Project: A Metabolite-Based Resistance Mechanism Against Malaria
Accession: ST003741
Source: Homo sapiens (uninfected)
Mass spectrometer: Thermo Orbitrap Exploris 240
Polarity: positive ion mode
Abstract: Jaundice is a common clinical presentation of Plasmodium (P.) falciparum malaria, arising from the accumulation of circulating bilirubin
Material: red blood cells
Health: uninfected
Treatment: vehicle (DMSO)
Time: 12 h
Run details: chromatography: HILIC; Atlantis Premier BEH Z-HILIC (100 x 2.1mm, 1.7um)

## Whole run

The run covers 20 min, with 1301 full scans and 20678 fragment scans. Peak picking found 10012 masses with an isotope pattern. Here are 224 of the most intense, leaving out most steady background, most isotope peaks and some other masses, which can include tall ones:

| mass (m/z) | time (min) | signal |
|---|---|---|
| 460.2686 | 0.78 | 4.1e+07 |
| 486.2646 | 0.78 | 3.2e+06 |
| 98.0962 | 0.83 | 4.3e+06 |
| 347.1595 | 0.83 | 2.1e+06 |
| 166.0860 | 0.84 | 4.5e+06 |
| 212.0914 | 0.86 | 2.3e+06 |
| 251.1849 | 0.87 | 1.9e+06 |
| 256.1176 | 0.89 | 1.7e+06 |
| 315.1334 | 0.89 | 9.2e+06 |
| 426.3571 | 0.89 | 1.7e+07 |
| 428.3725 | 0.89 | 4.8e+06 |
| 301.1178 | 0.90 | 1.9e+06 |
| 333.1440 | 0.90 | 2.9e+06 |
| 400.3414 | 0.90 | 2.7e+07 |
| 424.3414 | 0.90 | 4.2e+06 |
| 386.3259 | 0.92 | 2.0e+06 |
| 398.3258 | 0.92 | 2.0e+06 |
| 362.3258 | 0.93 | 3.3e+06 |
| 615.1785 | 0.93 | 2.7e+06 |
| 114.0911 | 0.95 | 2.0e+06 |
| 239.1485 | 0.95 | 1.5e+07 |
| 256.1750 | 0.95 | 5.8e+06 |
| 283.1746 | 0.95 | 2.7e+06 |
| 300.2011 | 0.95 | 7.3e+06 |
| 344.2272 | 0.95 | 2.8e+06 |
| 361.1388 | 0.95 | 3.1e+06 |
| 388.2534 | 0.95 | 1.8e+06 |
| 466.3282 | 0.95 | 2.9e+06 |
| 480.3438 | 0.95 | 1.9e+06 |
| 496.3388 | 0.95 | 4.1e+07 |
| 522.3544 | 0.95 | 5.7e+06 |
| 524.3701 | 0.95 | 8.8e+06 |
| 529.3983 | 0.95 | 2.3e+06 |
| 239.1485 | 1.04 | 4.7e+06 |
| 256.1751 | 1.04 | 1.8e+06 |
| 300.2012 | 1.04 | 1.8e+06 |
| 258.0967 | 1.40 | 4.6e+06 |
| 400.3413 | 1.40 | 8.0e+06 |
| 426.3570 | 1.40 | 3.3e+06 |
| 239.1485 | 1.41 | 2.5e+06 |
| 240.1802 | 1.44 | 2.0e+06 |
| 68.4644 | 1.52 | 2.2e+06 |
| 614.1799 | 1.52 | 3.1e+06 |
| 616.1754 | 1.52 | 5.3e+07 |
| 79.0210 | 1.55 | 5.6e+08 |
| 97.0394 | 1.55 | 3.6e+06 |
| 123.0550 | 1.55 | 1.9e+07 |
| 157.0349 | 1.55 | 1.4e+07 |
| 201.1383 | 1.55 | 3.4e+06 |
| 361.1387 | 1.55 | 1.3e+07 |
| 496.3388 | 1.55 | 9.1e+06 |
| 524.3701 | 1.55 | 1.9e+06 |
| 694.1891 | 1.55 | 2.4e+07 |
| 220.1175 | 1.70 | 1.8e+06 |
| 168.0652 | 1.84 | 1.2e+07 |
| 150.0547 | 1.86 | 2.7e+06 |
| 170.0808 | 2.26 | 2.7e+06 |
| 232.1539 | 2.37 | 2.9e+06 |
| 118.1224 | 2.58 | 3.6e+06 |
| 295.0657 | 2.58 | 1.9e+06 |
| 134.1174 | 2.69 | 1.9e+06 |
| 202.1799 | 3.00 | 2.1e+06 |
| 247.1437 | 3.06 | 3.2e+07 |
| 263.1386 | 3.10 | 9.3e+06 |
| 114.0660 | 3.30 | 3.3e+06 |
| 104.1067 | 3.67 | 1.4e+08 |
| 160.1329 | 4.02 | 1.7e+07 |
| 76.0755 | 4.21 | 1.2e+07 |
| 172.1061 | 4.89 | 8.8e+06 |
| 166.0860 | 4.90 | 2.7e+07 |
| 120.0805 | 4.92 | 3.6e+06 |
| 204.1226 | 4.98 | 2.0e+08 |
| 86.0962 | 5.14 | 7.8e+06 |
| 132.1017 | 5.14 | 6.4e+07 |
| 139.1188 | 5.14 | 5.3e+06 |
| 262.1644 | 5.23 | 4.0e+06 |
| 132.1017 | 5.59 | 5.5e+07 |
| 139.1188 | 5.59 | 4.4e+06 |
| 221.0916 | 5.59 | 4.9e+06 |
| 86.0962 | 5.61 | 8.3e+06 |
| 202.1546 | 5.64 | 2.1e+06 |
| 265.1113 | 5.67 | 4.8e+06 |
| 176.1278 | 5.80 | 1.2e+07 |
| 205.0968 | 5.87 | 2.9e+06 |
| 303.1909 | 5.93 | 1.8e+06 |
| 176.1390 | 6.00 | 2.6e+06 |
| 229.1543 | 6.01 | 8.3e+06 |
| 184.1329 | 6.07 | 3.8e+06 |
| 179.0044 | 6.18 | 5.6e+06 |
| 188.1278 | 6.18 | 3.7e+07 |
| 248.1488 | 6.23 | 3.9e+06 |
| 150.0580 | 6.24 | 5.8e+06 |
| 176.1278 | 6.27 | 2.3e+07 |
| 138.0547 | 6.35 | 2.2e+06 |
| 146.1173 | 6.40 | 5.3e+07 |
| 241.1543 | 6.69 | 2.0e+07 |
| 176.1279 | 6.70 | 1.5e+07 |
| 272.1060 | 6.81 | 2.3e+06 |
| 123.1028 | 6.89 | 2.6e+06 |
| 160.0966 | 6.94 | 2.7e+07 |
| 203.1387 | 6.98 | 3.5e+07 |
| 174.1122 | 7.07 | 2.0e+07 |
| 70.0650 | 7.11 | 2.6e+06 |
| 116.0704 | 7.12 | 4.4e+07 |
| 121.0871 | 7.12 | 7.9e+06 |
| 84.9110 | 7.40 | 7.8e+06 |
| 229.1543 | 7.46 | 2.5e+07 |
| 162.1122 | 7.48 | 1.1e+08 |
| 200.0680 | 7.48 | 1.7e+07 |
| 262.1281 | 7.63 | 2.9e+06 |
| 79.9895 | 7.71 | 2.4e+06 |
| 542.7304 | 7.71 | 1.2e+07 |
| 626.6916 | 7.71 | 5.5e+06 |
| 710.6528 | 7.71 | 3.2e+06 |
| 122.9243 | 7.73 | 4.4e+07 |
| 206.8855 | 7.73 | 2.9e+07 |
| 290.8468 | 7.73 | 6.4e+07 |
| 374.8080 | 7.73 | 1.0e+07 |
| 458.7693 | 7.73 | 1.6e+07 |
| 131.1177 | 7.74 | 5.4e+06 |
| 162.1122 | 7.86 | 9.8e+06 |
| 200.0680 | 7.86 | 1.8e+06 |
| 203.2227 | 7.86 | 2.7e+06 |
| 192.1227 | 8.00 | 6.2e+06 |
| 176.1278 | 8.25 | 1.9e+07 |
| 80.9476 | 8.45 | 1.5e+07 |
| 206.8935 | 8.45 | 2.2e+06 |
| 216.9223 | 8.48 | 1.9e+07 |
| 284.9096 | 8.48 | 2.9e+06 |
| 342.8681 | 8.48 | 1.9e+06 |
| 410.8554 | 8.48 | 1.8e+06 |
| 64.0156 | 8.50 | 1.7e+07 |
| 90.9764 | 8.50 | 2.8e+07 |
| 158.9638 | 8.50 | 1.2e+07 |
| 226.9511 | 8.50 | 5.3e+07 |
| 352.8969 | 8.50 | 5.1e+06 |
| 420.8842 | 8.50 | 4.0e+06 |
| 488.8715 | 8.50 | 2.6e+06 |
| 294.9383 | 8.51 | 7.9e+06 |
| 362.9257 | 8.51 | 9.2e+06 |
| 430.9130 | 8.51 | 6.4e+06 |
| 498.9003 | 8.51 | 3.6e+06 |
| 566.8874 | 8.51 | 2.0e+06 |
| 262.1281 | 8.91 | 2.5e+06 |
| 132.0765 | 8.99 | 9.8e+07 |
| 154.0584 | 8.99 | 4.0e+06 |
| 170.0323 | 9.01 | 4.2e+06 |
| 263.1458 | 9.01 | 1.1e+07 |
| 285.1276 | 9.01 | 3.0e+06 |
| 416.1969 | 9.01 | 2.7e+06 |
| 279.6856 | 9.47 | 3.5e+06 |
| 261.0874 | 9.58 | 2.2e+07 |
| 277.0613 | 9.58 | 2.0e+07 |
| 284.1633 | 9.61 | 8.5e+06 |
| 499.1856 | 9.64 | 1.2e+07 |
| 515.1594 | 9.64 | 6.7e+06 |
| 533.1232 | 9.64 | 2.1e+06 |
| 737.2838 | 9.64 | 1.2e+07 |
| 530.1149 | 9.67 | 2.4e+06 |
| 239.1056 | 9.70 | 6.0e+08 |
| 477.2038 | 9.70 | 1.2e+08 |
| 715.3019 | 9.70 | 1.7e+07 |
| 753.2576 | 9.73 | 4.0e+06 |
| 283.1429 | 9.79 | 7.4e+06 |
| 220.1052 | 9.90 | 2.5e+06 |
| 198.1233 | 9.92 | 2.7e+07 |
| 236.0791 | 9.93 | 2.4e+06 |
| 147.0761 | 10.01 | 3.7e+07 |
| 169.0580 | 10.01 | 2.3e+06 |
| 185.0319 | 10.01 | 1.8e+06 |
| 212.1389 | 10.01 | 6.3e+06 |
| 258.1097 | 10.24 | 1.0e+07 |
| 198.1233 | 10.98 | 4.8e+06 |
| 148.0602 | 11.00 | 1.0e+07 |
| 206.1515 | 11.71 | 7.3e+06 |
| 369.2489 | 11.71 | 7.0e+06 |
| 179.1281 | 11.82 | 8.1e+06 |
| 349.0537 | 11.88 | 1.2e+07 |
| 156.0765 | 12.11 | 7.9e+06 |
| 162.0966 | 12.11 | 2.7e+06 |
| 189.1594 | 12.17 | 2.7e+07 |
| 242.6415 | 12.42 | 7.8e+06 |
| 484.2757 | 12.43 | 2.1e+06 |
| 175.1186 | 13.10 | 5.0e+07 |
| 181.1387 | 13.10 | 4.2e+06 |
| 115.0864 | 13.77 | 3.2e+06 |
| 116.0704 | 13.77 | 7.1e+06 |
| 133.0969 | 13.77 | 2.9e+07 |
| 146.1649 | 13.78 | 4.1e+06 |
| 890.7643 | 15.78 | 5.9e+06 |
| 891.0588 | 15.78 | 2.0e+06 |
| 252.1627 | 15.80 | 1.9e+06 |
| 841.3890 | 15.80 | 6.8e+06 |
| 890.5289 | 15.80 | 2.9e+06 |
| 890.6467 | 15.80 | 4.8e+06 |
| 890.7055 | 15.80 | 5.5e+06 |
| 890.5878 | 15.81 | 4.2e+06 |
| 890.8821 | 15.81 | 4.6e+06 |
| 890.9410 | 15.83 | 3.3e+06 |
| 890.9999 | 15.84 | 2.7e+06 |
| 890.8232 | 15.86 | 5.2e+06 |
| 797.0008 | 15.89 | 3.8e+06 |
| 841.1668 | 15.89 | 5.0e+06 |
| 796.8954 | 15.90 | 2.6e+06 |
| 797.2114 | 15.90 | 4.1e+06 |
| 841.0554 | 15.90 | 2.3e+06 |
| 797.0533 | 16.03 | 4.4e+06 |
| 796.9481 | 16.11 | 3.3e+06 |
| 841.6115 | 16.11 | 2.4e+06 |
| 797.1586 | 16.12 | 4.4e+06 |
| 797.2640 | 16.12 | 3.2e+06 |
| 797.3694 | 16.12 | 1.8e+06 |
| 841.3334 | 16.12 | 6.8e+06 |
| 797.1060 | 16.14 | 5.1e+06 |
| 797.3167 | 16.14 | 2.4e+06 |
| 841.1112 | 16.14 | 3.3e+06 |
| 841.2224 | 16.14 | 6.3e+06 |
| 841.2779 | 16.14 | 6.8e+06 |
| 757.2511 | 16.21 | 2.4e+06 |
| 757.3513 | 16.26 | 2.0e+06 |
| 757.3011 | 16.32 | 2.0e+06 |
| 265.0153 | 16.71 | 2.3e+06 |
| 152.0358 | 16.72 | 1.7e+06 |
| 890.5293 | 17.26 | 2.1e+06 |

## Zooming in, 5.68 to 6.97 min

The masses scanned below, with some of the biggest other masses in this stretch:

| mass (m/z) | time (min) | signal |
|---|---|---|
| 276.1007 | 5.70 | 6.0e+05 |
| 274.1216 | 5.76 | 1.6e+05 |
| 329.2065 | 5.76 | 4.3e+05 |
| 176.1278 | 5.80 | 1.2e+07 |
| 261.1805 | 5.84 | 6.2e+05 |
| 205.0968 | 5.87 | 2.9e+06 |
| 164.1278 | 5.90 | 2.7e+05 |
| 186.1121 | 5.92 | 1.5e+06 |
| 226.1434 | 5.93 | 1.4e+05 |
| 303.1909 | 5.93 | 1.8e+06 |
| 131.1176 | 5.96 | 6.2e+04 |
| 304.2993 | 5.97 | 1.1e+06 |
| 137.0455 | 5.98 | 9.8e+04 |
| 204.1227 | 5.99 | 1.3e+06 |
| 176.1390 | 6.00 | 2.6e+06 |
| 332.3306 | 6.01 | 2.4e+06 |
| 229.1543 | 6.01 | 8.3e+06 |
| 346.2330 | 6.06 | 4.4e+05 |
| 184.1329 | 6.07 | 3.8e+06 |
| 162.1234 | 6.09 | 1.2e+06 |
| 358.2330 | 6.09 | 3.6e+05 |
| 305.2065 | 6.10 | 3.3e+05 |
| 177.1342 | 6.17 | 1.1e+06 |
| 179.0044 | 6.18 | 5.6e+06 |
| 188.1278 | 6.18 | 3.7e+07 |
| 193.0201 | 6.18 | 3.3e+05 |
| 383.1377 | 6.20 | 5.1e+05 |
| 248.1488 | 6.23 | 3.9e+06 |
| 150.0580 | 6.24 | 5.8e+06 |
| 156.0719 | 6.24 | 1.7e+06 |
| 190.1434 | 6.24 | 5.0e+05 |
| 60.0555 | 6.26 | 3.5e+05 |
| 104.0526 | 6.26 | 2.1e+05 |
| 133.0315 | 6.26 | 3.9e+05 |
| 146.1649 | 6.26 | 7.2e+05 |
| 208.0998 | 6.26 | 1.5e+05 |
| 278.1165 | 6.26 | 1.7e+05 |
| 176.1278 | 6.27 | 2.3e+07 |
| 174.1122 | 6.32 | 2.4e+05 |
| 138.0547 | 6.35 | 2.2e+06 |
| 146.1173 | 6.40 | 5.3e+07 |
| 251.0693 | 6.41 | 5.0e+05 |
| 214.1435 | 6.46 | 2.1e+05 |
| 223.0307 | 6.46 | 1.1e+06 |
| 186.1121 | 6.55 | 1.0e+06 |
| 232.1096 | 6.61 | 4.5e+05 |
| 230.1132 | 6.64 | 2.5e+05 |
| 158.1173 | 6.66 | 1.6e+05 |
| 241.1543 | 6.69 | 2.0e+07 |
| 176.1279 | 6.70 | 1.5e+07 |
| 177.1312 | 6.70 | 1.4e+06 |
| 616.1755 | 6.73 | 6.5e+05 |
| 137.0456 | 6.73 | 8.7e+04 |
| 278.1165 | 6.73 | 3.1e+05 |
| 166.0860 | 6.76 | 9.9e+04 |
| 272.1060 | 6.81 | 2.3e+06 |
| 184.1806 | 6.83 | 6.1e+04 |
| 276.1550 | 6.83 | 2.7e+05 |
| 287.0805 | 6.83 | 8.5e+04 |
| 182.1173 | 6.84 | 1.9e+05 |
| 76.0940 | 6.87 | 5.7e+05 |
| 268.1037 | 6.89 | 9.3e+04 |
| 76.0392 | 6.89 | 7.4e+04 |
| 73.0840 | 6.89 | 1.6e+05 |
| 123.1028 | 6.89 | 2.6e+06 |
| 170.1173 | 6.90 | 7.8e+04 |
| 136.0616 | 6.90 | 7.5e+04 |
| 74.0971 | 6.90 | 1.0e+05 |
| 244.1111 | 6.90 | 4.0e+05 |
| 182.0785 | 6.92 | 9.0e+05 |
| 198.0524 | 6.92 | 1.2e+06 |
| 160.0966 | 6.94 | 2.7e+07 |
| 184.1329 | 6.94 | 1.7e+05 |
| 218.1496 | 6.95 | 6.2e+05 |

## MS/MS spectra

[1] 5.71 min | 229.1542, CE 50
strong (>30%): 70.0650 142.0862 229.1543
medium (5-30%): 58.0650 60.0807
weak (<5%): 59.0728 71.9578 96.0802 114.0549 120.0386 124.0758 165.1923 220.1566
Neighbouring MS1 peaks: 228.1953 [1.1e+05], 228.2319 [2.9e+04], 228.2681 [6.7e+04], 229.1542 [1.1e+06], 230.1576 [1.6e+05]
[M]+ of C11H21N2O3; best candidate, uncertain: Tmap, CC(C(=O)N1CCCC1C(=O)[O-])[N+](C)(C)C. Confidence 0.69.
Ranked candidates for C11H20N2O3 [M]+:
  Tmap, CC(C(=O)N1CCCC1C(=O)[O-])[N+](C)(C)C (69%)
  something else (31%)
Fragment ions:
  58.0650 C3H8N+ (C8H13NO3 lost)
  60.0807 C3H10N+ (C8H11NO3 lost)
  70.0650 C4H8N+ (C7H13NO3 lost)
  96.0802 C6H10N+ (C5H11NO3 lost)
  114.0549 C5H8NO2+ (C6H13NO lost)
  124.0758 C7H10NO+ (C4H11NO2 lost)
  142.0862 C7H12NO2+ (C4H9NO lost)
  229.1543 C11H21N2O3+ precursor

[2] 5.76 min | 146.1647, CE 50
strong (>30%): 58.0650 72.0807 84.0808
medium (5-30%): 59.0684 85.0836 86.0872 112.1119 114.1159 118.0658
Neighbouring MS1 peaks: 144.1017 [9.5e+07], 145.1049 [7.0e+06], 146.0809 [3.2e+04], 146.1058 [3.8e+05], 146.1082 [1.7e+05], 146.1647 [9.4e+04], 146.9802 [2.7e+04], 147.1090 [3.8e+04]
Ion C7H20N3+, likely [M+H]+ of C7H19N3; structure open. Confidence 0.95.
Fragment ions:
  58.0650 C3H8N+ (C4H12N2 lost)
  72.0807 C4H10N+ (C3H10N2 lost)

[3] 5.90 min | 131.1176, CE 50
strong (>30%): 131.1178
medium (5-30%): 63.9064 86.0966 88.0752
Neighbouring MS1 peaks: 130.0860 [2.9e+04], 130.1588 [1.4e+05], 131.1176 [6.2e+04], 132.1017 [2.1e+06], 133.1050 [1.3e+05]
Ion C6H15N2O+, likely [M+H]+ of C6H14N2O; structure open. Confidence 0.90.
Ranked candidates for C6H14N2O [M+H]+:
  isoleucinamide, CCC(C)C(N)C(N)=O (7%)
  2-(ethylamino)butanamide, CCNC(CC)C(N)=O (4%)
  (NE)-N-[(2S)-2-amino-4-methylpentylidene]hydroxylamine, CC(C)CC(N)C=NO (3%)
  CC(C)CC(N)C(N)=O (3%)
  something else (83%)
Fragment ions:
  86.0966 C5H12N+ (CH3NO lost)
  88.0752 C4H10NO+ (C2H5N lost)
  131.1178 C6H15N2O+ precursor

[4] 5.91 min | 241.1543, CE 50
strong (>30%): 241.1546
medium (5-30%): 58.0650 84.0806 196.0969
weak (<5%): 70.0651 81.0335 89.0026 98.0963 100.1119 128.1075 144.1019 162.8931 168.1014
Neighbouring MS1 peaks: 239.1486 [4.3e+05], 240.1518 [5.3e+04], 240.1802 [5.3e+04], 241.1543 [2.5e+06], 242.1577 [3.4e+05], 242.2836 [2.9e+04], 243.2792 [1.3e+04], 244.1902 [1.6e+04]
Composition C12H21N2O3+; not identified further. Confidence 1.00.
Fragment ions:
  58.0650 C3H8N+ (C9H13NO3 lost)
  70.0651 C4H8N+ (C8H13NO3 lost)
  84.0806 C5H10N+ (C7H11NO3 lost)
  98.0963 C6H12N+ (C6H9NO3 lost)
  128.1075 C7H14NO+ (C5H7NO2 lost)
  144.1019 C7H14NO2+ (C5H7NO lost)
  168.1014 C9H14NO2+ (C3H7NO lost)
  196.0969 C10H14NO3+ (C2H7N lost)
  241.1546 C12H21N2O3+ precursor

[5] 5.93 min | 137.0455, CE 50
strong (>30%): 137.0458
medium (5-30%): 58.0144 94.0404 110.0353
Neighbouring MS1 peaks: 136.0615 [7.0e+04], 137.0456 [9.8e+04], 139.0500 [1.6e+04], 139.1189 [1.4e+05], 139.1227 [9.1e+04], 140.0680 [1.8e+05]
Ion C5H5N4O+, likely [M+H]+ of C5H4N4O; structure open. Confidence 0.93.
Ranked candidates for C5H4N4O [M+H]+:
  Allopurinol, Oc1ncnc2n[nH]cc12 (42%)
  3a,6-dihydropyrazolo[4,3-d]pyrimidin-7-one, O=C1NC=NC2C=NN=C12 (6%)
  Hypoxanthine, Oc1ncnc2nc[nH]c12 (6%)
  something else (46%)
Fragment ions:
  94.0404 C4H4N3+ (HNCO lost)
  110.0353 C4H4N3O+ (HCN lost)
  137.0458 C5H5N4O+ precursor

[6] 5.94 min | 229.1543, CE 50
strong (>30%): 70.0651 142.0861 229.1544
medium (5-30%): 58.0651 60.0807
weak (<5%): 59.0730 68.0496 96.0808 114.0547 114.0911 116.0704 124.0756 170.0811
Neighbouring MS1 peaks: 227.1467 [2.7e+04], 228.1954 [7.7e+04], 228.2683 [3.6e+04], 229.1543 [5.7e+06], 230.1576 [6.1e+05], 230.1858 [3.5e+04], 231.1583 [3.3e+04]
Composition C11H21N2O3+; not identified further. Confidence 0.99.
Fragment ions:
  58.0651 C3H8N+ (C8H13NO3 lost)
  60.0807 C3H10N+ (C8H11NO3 lost)
  70.0651 C4H8N+ (C7H13NO3 lost)
  96.0808 C6H10N+ (C5H11NO3 lost)
  114.0547 C5H8NO2+ (C6H13NO lost)
  124.0756 C7H10NO+ (C4H11NO2 lost)
  142.0861 C7H12NO2+ (C4H9NO lost)
  229.1544 C11H21N2O3+ precursor

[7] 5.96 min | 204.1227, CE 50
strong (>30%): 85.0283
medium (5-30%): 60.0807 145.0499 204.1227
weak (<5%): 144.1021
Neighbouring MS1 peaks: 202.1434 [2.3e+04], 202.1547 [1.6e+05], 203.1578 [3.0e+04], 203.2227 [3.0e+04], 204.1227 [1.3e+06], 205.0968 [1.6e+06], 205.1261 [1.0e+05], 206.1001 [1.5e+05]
Composition C9H18NO4+; not identified further. Confidence 1.00.
Fragment ions:
  60.0807 C3H10N+ (C6H8O4 lost)
  85.0283 C4H5O2+ (C5H13NO2 lost)
  145.0499 C6H9O4+ (C3H9N lost)
  204.1227 C9H18NO4+ precursor

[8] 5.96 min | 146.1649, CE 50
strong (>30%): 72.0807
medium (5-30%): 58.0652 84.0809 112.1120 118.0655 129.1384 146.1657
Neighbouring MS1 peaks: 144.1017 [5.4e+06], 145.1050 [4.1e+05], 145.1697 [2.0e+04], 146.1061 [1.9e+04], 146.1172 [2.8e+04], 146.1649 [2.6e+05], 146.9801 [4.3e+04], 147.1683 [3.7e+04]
Putatively spermidine (C7H19N3, [M+H]+): NCCCCNCCCN.
Fragment ions:
  58.0652 C3H8N+ (C4H12N2 lost)
  72.0807 C4H10N+ from *CCCCN
  129.1384 C7H17N2+ (NH3 lost)
  146.1657 C7H20N3+ precursor

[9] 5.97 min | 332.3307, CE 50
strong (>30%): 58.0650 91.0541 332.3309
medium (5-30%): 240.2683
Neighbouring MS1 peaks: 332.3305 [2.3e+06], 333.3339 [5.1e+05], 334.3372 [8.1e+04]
[M]+ of C23H42N: Benzyl-dimethyl-tetradecylammonium, CCCCCCCCCCCCCC[N+](C)(C)Cc1ccccc1, or an isomer much like it. Confidence 0.97.
Fragment ions:
  58.0650 C3H8N+
  91.0541 C7H7+
  240.2683 C16H34N+ (C7H8 lost)
  332.3309 C23H42N+ precursor

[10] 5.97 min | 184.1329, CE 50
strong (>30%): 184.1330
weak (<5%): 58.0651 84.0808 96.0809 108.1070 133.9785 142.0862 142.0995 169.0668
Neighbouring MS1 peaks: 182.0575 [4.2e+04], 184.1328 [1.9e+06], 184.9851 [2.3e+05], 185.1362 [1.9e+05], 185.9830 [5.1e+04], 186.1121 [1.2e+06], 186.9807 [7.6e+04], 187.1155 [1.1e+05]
Composition C10H18NO2+; not identified further. Confidence 0.98.
Fragment ions:
  58.0651 C3H8N+ (C7H10O2 lost)
  84.0808 C5H10N+ (C5H8O2 lost)
  96.0809 C6H10N+ (C4H8O2 lost)
  142.0862 C7H12NO2+ (C3H6 lost)
  184.1330 C10H18NO2+ precursor

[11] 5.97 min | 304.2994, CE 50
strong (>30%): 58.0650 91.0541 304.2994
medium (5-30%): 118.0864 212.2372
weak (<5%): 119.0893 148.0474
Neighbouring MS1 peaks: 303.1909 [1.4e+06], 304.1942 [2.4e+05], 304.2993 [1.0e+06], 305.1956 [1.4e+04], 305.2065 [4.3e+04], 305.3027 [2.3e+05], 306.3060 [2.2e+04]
Composition C21H38N+; not identified further. Confidence 1.00.
Fragment ions:
  58.0650 C3H8N+
  91.0541 C7H7+
  212.2372 C14H30N+ (C7H8 lost)
  304.2994 C21H38N+ precursor

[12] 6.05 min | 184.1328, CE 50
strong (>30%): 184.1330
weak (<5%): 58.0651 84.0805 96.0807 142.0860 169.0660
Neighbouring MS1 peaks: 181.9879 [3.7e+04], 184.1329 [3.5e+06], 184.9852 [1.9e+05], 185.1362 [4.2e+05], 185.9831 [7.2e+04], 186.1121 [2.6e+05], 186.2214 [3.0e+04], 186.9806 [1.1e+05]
Composition C10H18NO2+; not identified further. Confidence 0.98.
Fragment ions:
  58.0651 C3H8N+ (C7H10O2 lost)
  84.0805 C5H10N+ (C5H8O2 lost)
  96.0807 C6H10N+ (C4H8O2 lost)
  142.0860 C7H12NO2+ (C3H6 lost)
  184.1330 C10H18NO2+ precursor

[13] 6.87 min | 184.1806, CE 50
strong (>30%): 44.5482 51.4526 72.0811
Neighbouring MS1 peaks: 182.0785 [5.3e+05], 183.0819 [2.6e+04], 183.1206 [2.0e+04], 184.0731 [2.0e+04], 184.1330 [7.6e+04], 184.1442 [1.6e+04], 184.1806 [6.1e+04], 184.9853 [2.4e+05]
Ion C10H22N3+, likely [M+H]+ of C10H21N3; structure open. A better scan would help confirm this. Confidence 0.76. The spectrum may be mixed.
Fragment ions:
  72.0811 C4H10N+ (C6H12N2 lost)

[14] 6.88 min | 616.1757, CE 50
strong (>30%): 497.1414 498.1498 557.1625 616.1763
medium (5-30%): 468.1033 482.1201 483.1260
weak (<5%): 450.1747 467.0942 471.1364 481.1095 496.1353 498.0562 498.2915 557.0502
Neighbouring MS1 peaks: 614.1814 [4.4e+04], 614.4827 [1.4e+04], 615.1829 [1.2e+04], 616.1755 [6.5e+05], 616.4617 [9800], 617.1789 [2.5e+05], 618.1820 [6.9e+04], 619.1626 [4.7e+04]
Tentative formulas, best first: C28H30N3O13+, score 0.25. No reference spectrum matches.

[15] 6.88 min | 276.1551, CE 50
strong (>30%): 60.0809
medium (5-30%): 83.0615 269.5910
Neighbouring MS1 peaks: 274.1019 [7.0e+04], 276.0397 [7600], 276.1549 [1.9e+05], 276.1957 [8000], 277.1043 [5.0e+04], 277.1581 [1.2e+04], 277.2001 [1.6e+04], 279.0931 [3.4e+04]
Ion formula probably C11H22N3O5+. A better scan would help confirm this. Confidence 0.70.
Fragment ions:
  60.0809 C3H10N+

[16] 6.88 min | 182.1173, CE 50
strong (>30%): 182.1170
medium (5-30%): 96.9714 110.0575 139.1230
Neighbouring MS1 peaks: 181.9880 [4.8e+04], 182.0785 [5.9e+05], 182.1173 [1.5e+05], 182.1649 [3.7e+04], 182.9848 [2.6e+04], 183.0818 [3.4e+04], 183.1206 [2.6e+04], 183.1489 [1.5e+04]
Ion formula probably C10H16NO2+. The spectrum may be mixed.

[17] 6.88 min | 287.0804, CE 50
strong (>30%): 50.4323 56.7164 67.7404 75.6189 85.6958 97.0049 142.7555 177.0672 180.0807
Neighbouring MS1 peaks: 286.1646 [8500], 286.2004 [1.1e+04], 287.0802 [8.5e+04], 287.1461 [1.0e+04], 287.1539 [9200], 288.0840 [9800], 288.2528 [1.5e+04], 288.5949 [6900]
Ion formula probably C9H21O6P2+. A better scan would help confirm this. Much of the strong signal is not assigned to this ion.

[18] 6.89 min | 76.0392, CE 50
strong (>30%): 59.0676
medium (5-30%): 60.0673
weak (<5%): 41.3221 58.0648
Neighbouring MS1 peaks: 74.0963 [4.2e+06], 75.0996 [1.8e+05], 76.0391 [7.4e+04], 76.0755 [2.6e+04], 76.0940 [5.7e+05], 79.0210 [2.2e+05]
Ion formula probably C2H6NO2+. The spectrum may be mixed.

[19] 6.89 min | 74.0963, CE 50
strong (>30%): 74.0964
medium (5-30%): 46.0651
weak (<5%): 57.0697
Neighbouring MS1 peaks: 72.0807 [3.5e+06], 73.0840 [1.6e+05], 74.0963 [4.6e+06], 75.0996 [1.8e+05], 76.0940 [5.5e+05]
Composition C4H12N+; not identified further. May be an in-source fragment. Confidence 1.00.
Fragment ions:
  46.0651 C2H8N+ (C2H4 lost)
  57.0697 C4H9+ (NH3 lost)
  74.0964 C4H12N+ precursor

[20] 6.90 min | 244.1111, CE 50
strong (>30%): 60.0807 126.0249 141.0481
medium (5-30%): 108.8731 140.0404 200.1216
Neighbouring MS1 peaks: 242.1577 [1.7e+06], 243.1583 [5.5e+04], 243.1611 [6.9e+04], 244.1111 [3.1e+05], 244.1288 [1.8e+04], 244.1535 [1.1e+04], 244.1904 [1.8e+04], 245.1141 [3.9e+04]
[M+H]+ of C10H17N3O2S, probably S-methyl-ergothioneine, CSc1ncc(CC(C(=O)[O-])[N+](C)(C)C)[nH]1. Confidence 0.81.
Ranked candidates for C10H17N3O2S [M+H]+:
  S-methyl-ergothioneine, CSc1ncc(CC(C(=O)[O-])[N+](C)(C)C)[nH]1 (81%)
  something else (19%)
Fragment ions:
  60.0807 C3H10N+ protonated trimethylamine
  126.0249 C5H6N2S+•
  141.0481 C6H9N2S+ (C4H9NO2 lost)
  200.1216 C9H18N3S+ (CO2 lost)

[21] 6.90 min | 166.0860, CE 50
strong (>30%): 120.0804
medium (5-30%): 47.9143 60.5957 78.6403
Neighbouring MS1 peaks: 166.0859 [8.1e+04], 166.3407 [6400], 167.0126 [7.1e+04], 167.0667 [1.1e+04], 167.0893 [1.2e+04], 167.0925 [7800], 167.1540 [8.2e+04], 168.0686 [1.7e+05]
Ion C9H12NO2+, likely [M+H]+ of C9H11NO2; structure open. A better scan would help confirm this. Confidence 0.79.
Ranked candidates for C9H11NO2 [M+H]+:
  Phenylalanine, NC(Cc1ccccc1)C(=O)O (13%)
  something else (87%)
Fragment ions:
  120.0804 C8H10N+ (CH2O2 lost)

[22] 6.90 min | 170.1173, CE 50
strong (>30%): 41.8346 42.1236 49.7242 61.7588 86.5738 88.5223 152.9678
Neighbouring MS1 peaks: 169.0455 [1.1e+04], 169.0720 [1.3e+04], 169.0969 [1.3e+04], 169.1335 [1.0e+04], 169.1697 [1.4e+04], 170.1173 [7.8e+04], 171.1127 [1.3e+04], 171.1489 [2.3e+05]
Composition C9H16NO2+; not identified further. A better scan would help confirm this. Much of the strong signal is not assigned to this ion.

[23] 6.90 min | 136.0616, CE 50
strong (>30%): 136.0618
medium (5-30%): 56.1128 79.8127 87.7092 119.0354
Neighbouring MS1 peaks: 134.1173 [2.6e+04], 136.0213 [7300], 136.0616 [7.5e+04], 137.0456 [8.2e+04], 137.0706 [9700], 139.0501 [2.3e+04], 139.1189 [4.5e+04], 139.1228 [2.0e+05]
Composition C5H6N5+; not identified further. A better scan would help confirm this.

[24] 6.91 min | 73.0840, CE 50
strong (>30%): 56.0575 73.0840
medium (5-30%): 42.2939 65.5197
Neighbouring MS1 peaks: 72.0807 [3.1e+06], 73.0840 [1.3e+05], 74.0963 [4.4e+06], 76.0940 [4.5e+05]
Composition C4H10N+; not identified further. The selected precursor is its M+1 isotope peak.

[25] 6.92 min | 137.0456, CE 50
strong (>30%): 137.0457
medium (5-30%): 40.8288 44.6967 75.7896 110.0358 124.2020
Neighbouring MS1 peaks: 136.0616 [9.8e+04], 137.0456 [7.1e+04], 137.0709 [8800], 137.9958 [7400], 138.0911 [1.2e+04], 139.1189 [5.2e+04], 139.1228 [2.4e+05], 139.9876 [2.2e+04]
Composition C5H5N4O+; not identified further. A better scan would help confirm this.

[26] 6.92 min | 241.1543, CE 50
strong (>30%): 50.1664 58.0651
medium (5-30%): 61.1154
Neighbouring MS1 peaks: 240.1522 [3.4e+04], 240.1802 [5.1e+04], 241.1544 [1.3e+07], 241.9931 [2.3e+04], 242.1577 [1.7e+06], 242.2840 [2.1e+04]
Composition C12H21N2O3+; not identified further. A better scan would help confirm this. Confidence 0.97.
Ranked candidates for C12H17NO3 [M+NH4]+:
  Ethamivan, CCN(CC)C(=O)c1ccc(O)c(OC)c1 (13%)
  something else (87%)
Fragment ions:
  58.0651 C3H8N+ (C9H13NO3 lost)

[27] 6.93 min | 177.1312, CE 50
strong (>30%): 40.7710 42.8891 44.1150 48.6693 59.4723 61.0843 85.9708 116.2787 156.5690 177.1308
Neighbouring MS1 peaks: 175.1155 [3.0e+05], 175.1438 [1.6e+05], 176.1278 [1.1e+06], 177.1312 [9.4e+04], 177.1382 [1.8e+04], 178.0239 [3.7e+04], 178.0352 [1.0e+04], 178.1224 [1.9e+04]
Ion formula probably C8H18NO3+. The selected precursor is its M+1 isotope peak.

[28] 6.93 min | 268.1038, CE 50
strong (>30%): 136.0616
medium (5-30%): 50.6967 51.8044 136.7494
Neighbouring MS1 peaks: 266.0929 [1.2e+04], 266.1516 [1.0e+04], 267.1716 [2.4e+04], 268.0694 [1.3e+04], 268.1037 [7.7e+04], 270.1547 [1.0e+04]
Composition C10H14N5O4+; not identified further. A better scan would help confirm this. Confidence 0.95.
Ranked candidates for C10H13N5O4 [M+H]+:
  2-(hydroxymethyl)-5-(2-imino-1H-purin-9-yl)oxolane-3,4-diol, N=c1nc2c(c[nH]1)ncn2C1OC(CO)C(O)C1O (16%)
  Adenosine, Nc1ncnc2c1ncn2C1OC(CO)C(O)C1O (5%)
  2-(6-aminopurin-9-yl)oxane-3,4,5-triol, Nc1ncnc2c1ncn2C1OCC(O)C(O)C1O (5%)
  something else (74%)
Fragment ions:
  136.0616 C5H6N5+ (C5H8O4 lost)

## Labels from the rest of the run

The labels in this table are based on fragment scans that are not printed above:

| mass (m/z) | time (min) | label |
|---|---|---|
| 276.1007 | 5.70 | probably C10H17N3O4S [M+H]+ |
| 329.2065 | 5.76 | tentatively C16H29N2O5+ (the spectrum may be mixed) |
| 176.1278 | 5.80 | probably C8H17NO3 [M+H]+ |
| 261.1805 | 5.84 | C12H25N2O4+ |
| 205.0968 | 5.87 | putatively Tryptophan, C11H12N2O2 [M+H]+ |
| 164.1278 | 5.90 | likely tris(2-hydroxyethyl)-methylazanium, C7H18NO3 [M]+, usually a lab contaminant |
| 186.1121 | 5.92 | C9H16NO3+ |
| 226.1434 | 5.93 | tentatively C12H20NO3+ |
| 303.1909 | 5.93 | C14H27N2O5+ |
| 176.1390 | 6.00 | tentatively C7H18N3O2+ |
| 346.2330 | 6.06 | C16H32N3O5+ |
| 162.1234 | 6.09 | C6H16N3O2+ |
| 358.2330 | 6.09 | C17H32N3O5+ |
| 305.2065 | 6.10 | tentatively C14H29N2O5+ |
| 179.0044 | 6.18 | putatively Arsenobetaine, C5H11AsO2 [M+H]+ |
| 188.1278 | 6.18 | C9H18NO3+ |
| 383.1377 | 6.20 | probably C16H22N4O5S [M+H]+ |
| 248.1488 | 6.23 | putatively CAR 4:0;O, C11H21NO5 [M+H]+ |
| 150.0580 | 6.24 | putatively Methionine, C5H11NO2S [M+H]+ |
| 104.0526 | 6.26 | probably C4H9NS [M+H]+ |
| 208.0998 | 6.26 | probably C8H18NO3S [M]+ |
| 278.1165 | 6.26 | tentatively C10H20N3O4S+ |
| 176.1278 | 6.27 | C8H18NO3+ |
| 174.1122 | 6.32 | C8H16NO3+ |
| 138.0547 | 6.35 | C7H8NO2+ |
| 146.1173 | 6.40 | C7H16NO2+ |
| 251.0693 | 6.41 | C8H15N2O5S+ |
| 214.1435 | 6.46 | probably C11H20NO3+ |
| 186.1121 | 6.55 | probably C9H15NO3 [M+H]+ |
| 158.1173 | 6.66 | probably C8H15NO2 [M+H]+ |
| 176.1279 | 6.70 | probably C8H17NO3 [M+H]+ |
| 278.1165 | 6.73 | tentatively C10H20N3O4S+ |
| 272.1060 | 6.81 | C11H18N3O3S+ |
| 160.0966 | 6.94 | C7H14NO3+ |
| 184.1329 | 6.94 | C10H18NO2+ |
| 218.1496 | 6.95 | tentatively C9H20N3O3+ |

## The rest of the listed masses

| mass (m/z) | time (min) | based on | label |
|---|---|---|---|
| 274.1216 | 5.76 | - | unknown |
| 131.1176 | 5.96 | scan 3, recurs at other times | probably C6H14N2O [M+H]+ (perhaps background, or a peak's tail) |
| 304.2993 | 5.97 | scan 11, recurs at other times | C21H38N+ (perhaps background, or a peak's tail) |
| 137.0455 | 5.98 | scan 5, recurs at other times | probably C5H4N4O [M+H]+ (perhaps background, or a peak's tail) |
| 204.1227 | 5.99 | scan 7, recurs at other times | C9H18NO4+ (perhaps background, or a peak's tail) |
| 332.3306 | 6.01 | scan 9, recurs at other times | Benzyl-dimethyl-tetradecylammonium or an isomer, C23H42N [M]+, usually a lab contaminant (perhaps background, or a peak's tail) |
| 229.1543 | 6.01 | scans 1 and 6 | tentatively Tmap, C11H21N2O3 [M]+ |
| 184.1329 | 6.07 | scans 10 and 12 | C10H18NO2+ |
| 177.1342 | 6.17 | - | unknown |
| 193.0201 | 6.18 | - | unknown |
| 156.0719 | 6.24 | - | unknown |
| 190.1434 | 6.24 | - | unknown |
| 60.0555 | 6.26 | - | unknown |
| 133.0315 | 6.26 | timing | probably [M+H-NH3]+ of the molecule that gives 150.0580 (putatively Methionine) |
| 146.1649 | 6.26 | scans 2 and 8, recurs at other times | putatively spermidine, C7H19N3 [M+H]+ (perhaps background, or a peak's tail) |
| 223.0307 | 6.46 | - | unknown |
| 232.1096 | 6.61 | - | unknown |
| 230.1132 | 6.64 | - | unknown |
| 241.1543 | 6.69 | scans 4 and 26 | C12H21N2O3+ |
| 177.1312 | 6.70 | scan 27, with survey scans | probably an isotope peak of 176.1279 |
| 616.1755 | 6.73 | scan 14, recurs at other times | unknown (perhaps background, or a peak's tail) |
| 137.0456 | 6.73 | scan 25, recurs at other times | probably C5H5N4O+ (perhaps background, or a peak's tail) |
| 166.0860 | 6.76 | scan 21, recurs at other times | probably C9H11NO2 [M+H]+ (perhaps background, or a peak's tail) |
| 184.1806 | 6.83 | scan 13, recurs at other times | probably C10H21N3 [M+H]+ (the spectrum may be mixed) (perhaps background, or a peak's tail) |
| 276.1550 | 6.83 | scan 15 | tentatively C11H22N3O5+ |
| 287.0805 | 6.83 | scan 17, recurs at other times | tentatively C9H21O6P2+ (the spectrum may be mixed) (perhaps background, or a peak's tail) |
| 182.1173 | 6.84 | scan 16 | tentatively C10H16NO2+ (the spectrum may be mixed) |
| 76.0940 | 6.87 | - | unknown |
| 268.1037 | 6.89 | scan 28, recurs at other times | probably C10H14N5O4+ (perhaps background, or a peak's tail) |
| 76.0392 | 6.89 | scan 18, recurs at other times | tentatively C2H6NO2+ (the spectrum may be mixed) (perhaps background, or a peak's tail) |
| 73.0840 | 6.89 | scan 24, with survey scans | probably an isotope peak of 72.0807 |
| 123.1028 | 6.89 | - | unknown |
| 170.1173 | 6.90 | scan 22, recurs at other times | probably C9H16NO2+ (the spectrum may be mixed) (perhaps background, or a peak's tail) |
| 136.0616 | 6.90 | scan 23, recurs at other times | probably C5H6N5+ (perhaps background, or a peak's tail) |
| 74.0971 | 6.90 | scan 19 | C4H12N+ |
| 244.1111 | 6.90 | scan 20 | likely S-methyl-ergothioneine, C10H17N3O2S [M+H]+ |
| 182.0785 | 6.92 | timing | probably [M+Na]+ of the molecule that gives 160.0966 (C7H13NO3) |
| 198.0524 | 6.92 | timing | probably [M+K]+ of the molecule that gives 160.0966 (C7H13NO3) |

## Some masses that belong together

- At 6.24 min, 2 masses probably come from one molecule, putatively Methionine (C5H11NO2S): 150.0580 [M+H]+ and 133.0315 [M+H-NH3]+.
- At 6.94 min, 3 masses probably come from one molecule, C7H13NO3: 160.0966 [M+H]+, 182.0785 [M+Na]+ and 198.0524 [M+K]+.